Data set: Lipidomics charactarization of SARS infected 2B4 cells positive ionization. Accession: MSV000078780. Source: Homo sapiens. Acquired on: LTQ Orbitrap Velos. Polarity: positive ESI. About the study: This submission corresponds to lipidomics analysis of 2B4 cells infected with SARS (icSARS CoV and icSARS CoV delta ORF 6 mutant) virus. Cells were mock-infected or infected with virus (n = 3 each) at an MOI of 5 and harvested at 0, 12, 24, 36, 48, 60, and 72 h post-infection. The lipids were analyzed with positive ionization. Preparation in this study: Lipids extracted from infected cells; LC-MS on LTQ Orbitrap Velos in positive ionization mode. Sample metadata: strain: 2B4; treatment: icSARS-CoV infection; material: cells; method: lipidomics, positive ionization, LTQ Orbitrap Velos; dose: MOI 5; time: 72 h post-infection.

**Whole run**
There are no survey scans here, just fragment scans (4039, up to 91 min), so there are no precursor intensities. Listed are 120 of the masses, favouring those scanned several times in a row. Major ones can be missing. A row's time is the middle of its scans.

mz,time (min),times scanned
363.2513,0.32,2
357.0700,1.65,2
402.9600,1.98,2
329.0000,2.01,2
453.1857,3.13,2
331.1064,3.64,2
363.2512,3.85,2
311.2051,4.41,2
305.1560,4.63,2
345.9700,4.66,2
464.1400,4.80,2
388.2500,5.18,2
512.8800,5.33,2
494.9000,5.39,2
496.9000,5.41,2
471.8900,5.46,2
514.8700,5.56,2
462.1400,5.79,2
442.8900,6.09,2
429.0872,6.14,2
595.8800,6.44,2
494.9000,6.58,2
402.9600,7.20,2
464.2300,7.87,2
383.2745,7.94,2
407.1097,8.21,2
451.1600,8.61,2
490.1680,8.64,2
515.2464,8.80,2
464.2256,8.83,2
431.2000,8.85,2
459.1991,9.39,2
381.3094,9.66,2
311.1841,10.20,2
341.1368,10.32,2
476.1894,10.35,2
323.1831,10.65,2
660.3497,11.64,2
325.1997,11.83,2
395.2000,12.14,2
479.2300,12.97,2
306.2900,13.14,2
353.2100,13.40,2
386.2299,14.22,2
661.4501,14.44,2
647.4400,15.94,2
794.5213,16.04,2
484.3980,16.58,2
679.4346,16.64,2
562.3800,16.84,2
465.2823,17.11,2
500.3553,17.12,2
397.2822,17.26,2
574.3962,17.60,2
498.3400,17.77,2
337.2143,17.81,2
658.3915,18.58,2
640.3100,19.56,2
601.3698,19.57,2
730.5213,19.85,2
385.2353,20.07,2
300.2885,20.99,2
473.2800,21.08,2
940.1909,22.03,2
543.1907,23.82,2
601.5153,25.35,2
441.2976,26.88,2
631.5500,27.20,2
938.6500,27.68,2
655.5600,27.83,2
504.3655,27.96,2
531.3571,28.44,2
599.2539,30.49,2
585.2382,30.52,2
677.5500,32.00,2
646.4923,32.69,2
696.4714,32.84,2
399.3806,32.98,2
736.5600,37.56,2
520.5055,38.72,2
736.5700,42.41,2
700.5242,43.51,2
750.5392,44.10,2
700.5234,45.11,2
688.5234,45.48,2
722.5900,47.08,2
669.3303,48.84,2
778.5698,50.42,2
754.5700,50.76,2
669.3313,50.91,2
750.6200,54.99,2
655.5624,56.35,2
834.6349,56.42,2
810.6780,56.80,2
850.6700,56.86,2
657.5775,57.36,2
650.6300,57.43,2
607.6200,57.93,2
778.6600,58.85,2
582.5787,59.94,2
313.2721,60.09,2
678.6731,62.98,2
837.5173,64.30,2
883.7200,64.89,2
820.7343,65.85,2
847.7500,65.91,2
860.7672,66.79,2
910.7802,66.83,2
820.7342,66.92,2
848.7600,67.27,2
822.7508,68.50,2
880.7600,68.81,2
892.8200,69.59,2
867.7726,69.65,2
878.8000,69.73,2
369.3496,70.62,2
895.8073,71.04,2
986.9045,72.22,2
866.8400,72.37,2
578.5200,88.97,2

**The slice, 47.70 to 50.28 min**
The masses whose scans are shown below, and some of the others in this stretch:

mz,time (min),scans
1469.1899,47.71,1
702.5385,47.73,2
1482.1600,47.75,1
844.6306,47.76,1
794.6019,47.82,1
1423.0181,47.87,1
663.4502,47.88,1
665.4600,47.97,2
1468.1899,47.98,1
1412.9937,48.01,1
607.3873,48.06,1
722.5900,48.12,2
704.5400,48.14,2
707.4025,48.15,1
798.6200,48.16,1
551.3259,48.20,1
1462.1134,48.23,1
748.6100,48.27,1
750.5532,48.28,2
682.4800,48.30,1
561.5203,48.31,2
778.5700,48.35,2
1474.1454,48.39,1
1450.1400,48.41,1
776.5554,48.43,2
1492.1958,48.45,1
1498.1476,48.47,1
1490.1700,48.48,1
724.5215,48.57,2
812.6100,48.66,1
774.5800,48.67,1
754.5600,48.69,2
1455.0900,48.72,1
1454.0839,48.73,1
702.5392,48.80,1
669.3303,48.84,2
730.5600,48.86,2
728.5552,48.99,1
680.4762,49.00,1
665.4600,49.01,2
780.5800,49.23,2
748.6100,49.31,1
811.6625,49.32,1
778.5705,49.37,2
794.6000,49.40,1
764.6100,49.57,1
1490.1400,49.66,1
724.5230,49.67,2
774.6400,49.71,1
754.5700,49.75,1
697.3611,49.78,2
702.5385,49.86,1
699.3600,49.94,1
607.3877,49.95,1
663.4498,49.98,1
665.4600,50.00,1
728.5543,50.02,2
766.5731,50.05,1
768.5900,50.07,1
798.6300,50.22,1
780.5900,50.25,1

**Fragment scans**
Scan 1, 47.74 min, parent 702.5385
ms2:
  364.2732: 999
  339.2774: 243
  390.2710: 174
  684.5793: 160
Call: Composition C39H77NO7P+; not identified further. (p = 0.92) Likely class: Glycerophospholipids. This scan alone may not settle the call.

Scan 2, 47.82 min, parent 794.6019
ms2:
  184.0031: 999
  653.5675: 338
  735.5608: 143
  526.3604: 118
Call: Best ion formula, uncertain: C46H85NO7P+. This scan alone may not settle the call. (p = 0.70)

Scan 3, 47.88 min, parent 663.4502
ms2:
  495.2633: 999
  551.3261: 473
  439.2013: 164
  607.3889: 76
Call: [M+H]+ of C42H63O4P; probably Tris(2,4-di-tert-butylphenyl)phosphate, CC(C)(C)c1ccc(OP(=O)(Oc2ccc(C(C)(C)C)cc2C(C)(C)C)Oc2ccc(C(C)(C)C)cc2C(C)(C)C)c(C(C)(C)C)c1 or a near isomer. (p = 0.75). Likely class: Organic phosphoric acids and derivatives.
Assigned peaks: 607.3889 C38H56O4P+ loss of C4H8; 551.3261 C34H48O4P+; 495.2633 C30H40O4P+; 439.2013 C26H32O4P+
Candidates for C42H63O4P [M+H]+, with the chance of each: Tris(2,4-di-tert-butylphenyl)phosphate, CC(C)(C)c1ccc(OP(=O)(Oc2ccc(C(C)(C)C)cc2C(C)(C)C)Oc2ccc(C(C)(C)C)cc2C(C)(C)C)c(C(C)(C)C)c1: 0.40; tris(3,5-ditert-butylphenyl) phosphate, CC(C)(C)c1cc(OP(=O)(Oc2cc(C(C)(C)C)cc(C(C)(C)C)c2)Oc2cc(C(C)(C)C)cc(C(C)(C)C)c2)cc(C(C)(C)C)c1: 0.04; other: 0.56

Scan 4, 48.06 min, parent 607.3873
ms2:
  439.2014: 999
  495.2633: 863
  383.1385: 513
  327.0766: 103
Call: C38H56O4P+; most likely C38H55O4P as [M+H]+. No structure assigned. (p = 0.86).
Assigned peaks: 495.2633 C30H40O4P+; 439.2014 C26H32O4P+; 383.1385 C22H24O4P+; 327.0766 C18H16O4P+
Candidates for C38H55O4P [M+H]+, with the chance of each: CC(C)(C)c1ccc(OP(=O)(Oc2ccc(C(C)(C)C)cc2C(C)(C)C)Oc2ccc(C(C)(C)C)cc2C(C)(C)C)cc1 (in silico): 0.16; (2-tert-butylphenyl) bis(2,4-ditert-butylphenyl) phosphate, CC(C)(C)c1ccc(OP(=O)(Oc2ccccc2C(C)(C)C)Oc2ccc(C(C)(C)C)cc2C(C)(C)C)c(C(C)(C)C)c1: 0.04; other: 0.80

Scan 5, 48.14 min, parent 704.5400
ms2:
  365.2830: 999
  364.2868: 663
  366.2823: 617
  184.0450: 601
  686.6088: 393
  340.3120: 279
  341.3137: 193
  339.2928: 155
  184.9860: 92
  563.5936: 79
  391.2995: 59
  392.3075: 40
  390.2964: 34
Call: Best ion formula, uncertain: C42H74NO7+. This scan alone may not settle the call. (p = 0.71).
Assigned peaks: 366.2823 C18H40NO6+; 365.2830 C26H37O+; 340.3120 C25H40+•; 184.0450 C4H10NO7+

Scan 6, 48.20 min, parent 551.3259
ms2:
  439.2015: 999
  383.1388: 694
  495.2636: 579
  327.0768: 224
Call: Tentatively bis(2,4-ditert-butylphenyl) phenyl phosphate, CC(C)(C)c1ccc(OP(=O)(Oc2ccccc2)Oc2ccc(C(C)(C)C)cc2C(C)(C)C)c(C(C)(C)C)c1 or a related isomer (C34H47O4P, [M+H]+). (p = 0.52). Likely class: Organic phosphoric acids and derivatives.
Assigned peaks: 495.2636 C30H40O4P+ loss of C4H8; 439.2015 C26H32O4P+; 383.1388 C22H24O4P+; 327.0768 C18H16O4P+
Candidates for C34H47O4P [M+H]+, with the chance of each: bis(2,4-ditert-butylphenyl) phenyl phosphate, CC(C)(C)c1ccc(OP(=O)(Oc2ccccc2)Oc2ccc(C(C)(C)C)cc2C(C)(C)C)c(C(C)(C)C)c1: 0.34; other: 0.66

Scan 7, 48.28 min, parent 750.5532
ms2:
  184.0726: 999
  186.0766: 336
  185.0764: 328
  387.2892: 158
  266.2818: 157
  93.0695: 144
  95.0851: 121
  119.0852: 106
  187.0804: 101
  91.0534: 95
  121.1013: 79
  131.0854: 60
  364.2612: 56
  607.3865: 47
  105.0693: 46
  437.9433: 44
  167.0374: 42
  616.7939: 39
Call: By mass alone: 131.0854 C10H11+, 121.1013 C9H13+, 119.0852 C9H11+, 95.0851 C7H11+, 93.0695 C7H9+, 91.0534 C7H7+.

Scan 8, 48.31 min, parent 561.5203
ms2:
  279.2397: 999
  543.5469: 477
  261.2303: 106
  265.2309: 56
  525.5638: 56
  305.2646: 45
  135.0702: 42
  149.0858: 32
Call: Best ion formula, uncertain: C37H69O3+. This scan alone may not settle the call. Some main peaks are unassigned, so the spectrum may be mixed.

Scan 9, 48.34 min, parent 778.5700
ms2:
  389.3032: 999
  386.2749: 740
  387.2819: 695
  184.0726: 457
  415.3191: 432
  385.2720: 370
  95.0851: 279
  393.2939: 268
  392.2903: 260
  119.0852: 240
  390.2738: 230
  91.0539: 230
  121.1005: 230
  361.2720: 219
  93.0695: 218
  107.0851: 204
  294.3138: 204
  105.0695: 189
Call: Best ion formula, uncertain: C45H81NO7P+. (p = 0.59).
Assigned peaks: 415.3191 C27H43O3+; 392.2903 C20H43NO4P+; 390.2738 C20H41NO4P+; 389.3032 C25H41O3+; 385.2720 C25H37O3+; 361.2720 C23H37O3+; 294.3138 C20H40N+; 184.0726 C5H15NO4P+; 121.1005 C9H13+; 119.0852 C9H11+; 107.0851 C8H11+; 105.0695 C8H9+; 95.0851 C7H11+; 93.0695 C7H9+; 91.0539 C7H7+

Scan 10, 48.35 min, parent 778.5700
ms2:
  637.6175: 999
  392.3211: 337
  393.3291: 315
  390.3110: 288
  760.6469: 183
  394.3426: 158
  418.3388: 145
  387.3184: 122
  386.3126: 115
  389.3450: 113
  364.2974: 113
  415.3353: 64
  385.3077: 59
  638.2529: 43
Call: Best ion formula, uncertain: C45H81NO7P+.

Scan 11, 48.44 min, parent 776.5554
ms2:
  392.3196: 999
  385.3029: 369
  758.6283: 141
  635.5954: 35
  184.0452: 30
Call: Composition C45H79NO7P+; not identified further. (p = 0.97) Likely class: Glycerophospholipids. This scan alone may not settle the call.

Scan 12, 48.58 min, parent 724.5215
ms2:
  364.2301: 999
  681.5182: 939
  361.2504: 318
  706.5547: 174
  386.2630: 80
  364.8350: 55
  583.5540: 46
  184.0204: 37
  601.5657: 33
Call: Best ion formula, uncertain: C41H75NO7P+. (p = 0.83). Likely class: Glycerophospholipids. This scan alone may not settle the call.
Assigned peaks: 681.5182 C40H74O6P+ loss of HNCO; 361.2504 C26H33O+

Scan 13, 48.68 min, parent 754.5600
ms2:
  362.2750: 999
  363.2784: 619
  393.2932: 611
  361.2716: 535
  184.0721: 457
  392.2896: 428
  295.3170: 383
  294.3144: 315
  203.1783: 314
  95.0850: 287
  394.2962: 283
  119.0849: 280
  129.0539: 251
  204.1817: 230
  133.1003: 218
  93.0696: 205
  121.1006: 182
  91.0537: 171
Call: By mass alone: 133.1003 C10H13+, 129.0539 C6H9O3+, 121.1006 C9H13+, 119.0849 C9H11+, 95.0850 C7H11+, 93.0696 C7H9+, 91.0537 C7H7+. Often a marker: 91.0537 (benzyl or tropylium); isomers are possible.

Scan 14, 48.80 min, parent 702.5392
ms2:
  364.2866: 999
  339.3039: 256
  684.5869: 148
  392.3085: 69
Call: Best ion formula, uncertain: C39H77NO7P+. (p = 0.71). Likely class: Glycerophospholipids. This scan alone may not settle the call.
Assigned peaks: 339.3039 C25H39+

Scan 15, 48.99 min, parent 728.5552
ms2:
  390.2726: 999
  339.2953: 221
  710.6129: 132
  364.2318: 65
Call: Composition C41H79NO7P+; not identified further.

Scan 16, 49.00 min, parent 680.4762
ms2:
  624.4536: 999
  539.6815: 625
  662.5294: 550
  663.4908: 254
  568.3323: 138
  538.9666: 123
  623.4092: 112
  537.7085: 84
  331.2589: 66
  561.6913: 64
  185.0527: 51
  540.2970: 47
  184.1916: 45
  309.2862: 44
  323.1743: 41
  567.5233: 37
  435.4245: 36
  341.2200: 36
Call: Best ion formula, uncertain: C42H67NO4P+. Another ion of the same compound would help confirm this. Some main peaks are unassigned, so the spectrum may be mixed.

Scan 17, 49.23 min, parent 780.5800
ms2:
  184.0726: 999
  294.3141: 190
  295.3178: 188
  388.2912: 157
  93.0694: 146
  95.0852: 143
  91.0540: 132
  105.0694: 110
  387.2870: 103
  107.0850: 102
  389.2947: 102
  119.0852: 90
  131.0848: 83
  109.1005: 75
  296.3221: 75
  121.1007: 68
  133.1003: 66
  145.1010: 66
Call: Best ion formula, uncertain: C45H81NO7P+. What was isolated is the M+2 isotope of that ion. (p = 0.53)

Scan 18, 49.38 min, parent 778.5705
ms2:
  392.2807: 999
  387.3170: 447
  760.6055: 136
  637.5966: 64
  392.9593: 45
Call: Best ion formula, uncertain: C45H81NO7P+. (p = 0.82) Likely class: Glycerophospholipids. This scan alone may not settle the call.

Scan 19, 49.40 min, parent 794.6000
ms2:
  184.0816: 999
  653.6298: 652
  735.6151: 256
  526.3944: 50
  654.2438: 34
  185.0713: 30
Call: Best ion formula, uncertain: C46H85NO7P+.

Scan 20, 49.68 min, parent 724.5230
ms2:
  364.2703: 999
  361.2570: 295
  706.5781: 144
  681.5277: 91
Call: Best ion formula, uncertain: C41H75NO7P+. This scan alone may not settle the call.

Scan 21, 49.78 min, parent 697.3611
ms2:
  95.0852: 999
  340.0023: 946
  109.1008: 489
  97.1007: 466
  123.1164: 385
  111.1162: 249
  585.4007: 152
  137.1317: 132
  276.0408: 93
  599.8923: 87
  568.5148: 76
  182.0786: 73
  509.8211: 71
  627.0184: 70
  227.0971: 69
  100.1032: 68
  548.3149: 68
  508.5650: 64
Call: By mass alone: 137.1317 C10H17+, 123.1164 C9H15+, 111.1162 C8H15+, 109.1008 C8H13+, 97.1007 C7H13+, 95.0852 C7H11+.

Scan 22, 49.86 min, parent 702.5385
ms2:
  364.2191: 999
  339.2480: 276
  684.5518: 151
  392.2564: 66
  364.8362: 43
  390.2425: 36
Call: Composition C39H77NO7P+; not identified further. This scan alone may not settle the call.

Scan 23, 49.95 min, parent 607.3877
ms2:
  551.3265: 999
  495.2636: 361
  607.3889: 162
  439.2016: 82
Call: C38H56O4P+; most likely C38H55O4P as [M+H]+. No structure assigned. (p = 0.72).
Assigned peaks: 607.3889 precursor; 551.3265 C34H48O4P+ loss of C4H8; 495.2636 C30H40O4P+; 439.2016 C26H32O4P+
Candidates for C38H55O4P [M+H]+, with the chance of each: CC(C)(C)c1ccc(OP(=O)(Oc2ccc(C(C)(C)C)cc2C(C)(C)C)Oc2ccc(C(C)(C)C)cc2C(C)(C)C)cc1 (in silico): 0.12; (2-tert-butylphenyl) bis(2,4-ditert-butylphenyl) phosphate, CC(C)(C)c1ccc(OP(=O)(Oc2ccccc2C(C)(C)C)Oc2ccc(C(C)(C)C)cc2C(C)(C)C)c(C(C)(C)C)c1: 0.04; CC(C)(C)CC(C)(C)c1ccc(OP(=O)(Oc2ccc(C(C)(C)C)cc2)Oc2ccc(C(C)(C)CC(C)(C)C)cc2)cc1 (in silico): 0.03; other: 0.81

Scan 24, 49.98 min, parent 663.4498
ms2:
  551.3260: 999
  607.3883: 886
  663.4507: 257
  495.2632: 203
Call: Tentatively Tris(2,4-di-tert-butylphenyl)phosphate, CC(C)(C)c1ccc(OP(=O)(Oc2ccc(C(C)(C)C)cc2C(C)(C)C)Oc2ccc(C(C)(C)C)cc2C(C)(C)C)c(C(C)(C)C)c1 (C42H63O4P, [M+H]+). (p = 0.50). Likely class: Organic phosphoric acids and derivatives.
Assigned peaks: 663.4507 precursor; 607.3883 C38H56O4P+ loss of C4H8; 551.3260 C34H48O4P+; 495.2632 C30H40O4P+
Candidates for C42H63O4P [M+H]+, with the chance of each: Tris(2,4-di-tert-butylphenyl)phosphate, CC(C)(C)c1ccc(OP(=O)(Oc2ccc(C(C)(C)C)cc2C(C)(C)C)Oc2ccc(C(C)(C)C)cc2C(C)(C)C)c(C(C)(C)C)c1: 0.50; other: 0.50

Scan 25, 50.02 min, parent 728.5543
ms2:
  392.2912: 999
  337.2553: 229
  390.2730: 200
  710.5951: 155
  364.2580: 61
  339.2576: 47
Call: Best ion formula, uncertain: C41H79NO7P+. This scan alone may not settle the call. (p = 0.69).
Assigned peaks: 392.2912 C20H43NO4P+; 364.2580 C18H39NO4P+

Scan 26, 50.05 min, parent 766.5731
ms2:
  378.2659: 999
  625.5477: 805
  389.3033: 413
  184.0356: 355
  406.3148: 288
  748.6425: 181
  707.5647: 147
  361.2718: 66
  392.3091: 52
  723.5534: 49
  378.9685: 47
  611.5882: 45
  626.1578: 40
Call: Best ion formula, uncertain: C44H81NO7P+. This scan alone may not settle the call. (p = 0.77).
Assigned peaks: 389.3033 C25H41O3+; 361.2718 C23H37O3+; 184.0356 C4H11NO5P+

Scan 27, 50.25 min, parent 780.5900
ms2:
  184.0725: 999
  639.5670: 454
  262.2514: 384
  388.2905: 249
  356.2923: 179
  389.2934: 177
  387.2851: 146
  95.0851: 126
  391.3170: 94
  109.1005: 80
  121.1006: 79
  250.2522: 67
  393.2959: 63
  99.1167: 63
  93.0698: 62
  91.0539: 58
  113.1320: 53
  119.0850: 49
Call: Best ion formula, uncertain: C45H83NO7P+. (p = 0.86). Likely class: Glycerophospholipids.
Assigned peaks: 639.5670 C43H75O3+; 356.2923 C24H38NO+; 262.2514 C18H32N+; 250.2522 C17H32N+; 184.0725 C5H15NO4P+; 121.1006 C9H13+; 119.0850 C9H11+; 113.1320 C8H17+; 109.1005 C8H13+; 99.1167 C7H15+; 95.0851 C7H11+; 93.0698 C7H9+; 91.0539 C7H7+

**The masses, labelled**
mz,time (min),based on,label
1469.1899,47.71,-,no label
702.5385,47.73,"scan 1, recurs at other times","probably C39H77NO7P+ (perhaps background, or a peak's tail)"
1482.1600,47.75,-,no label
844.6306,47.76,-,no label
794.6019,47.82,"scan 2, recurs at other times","tentatively C46H85NO7P+ (perhaps background, or a peak's tail)"
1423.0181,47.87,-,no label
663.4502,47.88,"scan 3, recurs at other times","likely Tris(2,4-di-tert-butylphenyl)phosphate or an isomer, C42H63O4P [M+H]+, usually a lab contaminant (perhaps background, or a peak's tail)"
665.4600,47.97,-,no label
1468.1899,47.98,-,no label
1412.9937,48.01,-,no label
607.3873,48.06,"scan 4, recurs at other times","probably C38H55O4P [M+H]+ (perhaps background, or a peak's tail)"
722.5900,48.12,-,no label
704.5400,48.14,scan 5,tentatively C42H74NO7+
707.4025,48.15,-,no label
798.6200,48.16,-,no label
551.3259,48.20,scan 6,"tentatively bis(2,4-ditert-butylphenyl) phenyl phosphate or an isomer, C34H47O4P [M+H]+, usually a lab contaminant"
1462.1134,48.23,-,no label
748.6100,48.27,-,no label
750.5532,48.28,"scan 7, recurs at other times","no label (perhaps background, or a peak's tail)"
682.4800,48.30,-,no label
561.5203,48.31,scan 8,tentatively C37H69O3+ (the spectrum may be mixed)
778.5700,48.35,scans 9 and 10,tentatively C45H81NO7P+
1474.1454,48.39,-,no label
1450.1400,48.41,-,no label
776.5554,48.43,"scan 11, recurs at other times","probably C45H79NO7P+ (perhaps background, or a peak's tail)"
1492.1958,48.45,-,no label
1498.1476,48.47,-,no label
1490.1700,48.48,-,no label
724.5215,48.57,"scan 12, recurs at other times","tentatively C41H75NO7P+ (perhaps background, or a peak's tail)"
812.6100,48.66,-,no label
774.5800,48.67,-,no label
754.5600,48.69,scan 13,no label
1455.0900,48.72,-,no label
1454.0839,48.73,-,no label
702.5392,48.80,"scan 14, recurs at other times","tentatively C39H77NO7P+ (perhaps background, or a peak's tail)"
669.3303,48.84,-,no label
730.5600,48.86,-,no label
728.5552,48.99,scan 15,probably C41H79NO7P+
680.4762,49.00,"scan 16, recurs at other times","tentatively C42H67NO4P+ (the spectrum may be mixed) (perhaps background, or a peak's tail)"
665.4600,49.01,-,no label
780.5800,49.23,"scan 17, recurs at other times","perhaps an isotope peak of C45H81NO7P+ (perhaps background, or a peak's tail)"
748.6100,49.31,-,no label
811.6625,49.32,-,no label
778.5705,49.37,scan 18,tentatively C45H81NO7P+
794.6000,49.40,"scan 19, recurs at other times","tentatively C46H85NO7P+ (perhaps background, or a peak's tail)"
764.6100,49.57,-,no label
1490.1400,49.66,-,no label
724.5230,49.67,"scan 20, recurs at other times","tentatively C41H75NO7P+ (perhaps background, or a peak's tail)"
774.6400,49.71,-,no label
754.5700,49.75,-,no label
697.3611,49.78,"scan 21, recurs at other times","no label (perhaps background, or a peak's tail)"
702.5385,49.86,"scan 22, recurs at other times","probably C39H77NO7P+ (perhaps background, or a peak's tail)"
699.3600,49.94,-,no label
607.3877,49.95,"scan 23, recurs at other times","probably C38H55O4P [M+H]+ (perhaps background, or a peak's tail)"
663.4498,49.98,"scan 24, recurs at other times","tentatively Tris(2,4-di-tert-butylphenyl)phosphate, C42H63O4P [M+H]+, usually a lab contaminant (perhaps background, or a peak's tail)"
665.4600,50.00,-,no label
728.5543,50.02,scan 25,tentatively C41H79NO7P+
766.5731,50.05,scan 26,tentatively C44H81NO7P+
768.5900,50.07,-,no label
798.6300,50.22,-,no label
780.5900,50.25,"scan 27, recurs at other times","tentatively C45H83NO7P+ (perhaps background, or a peak's tail)"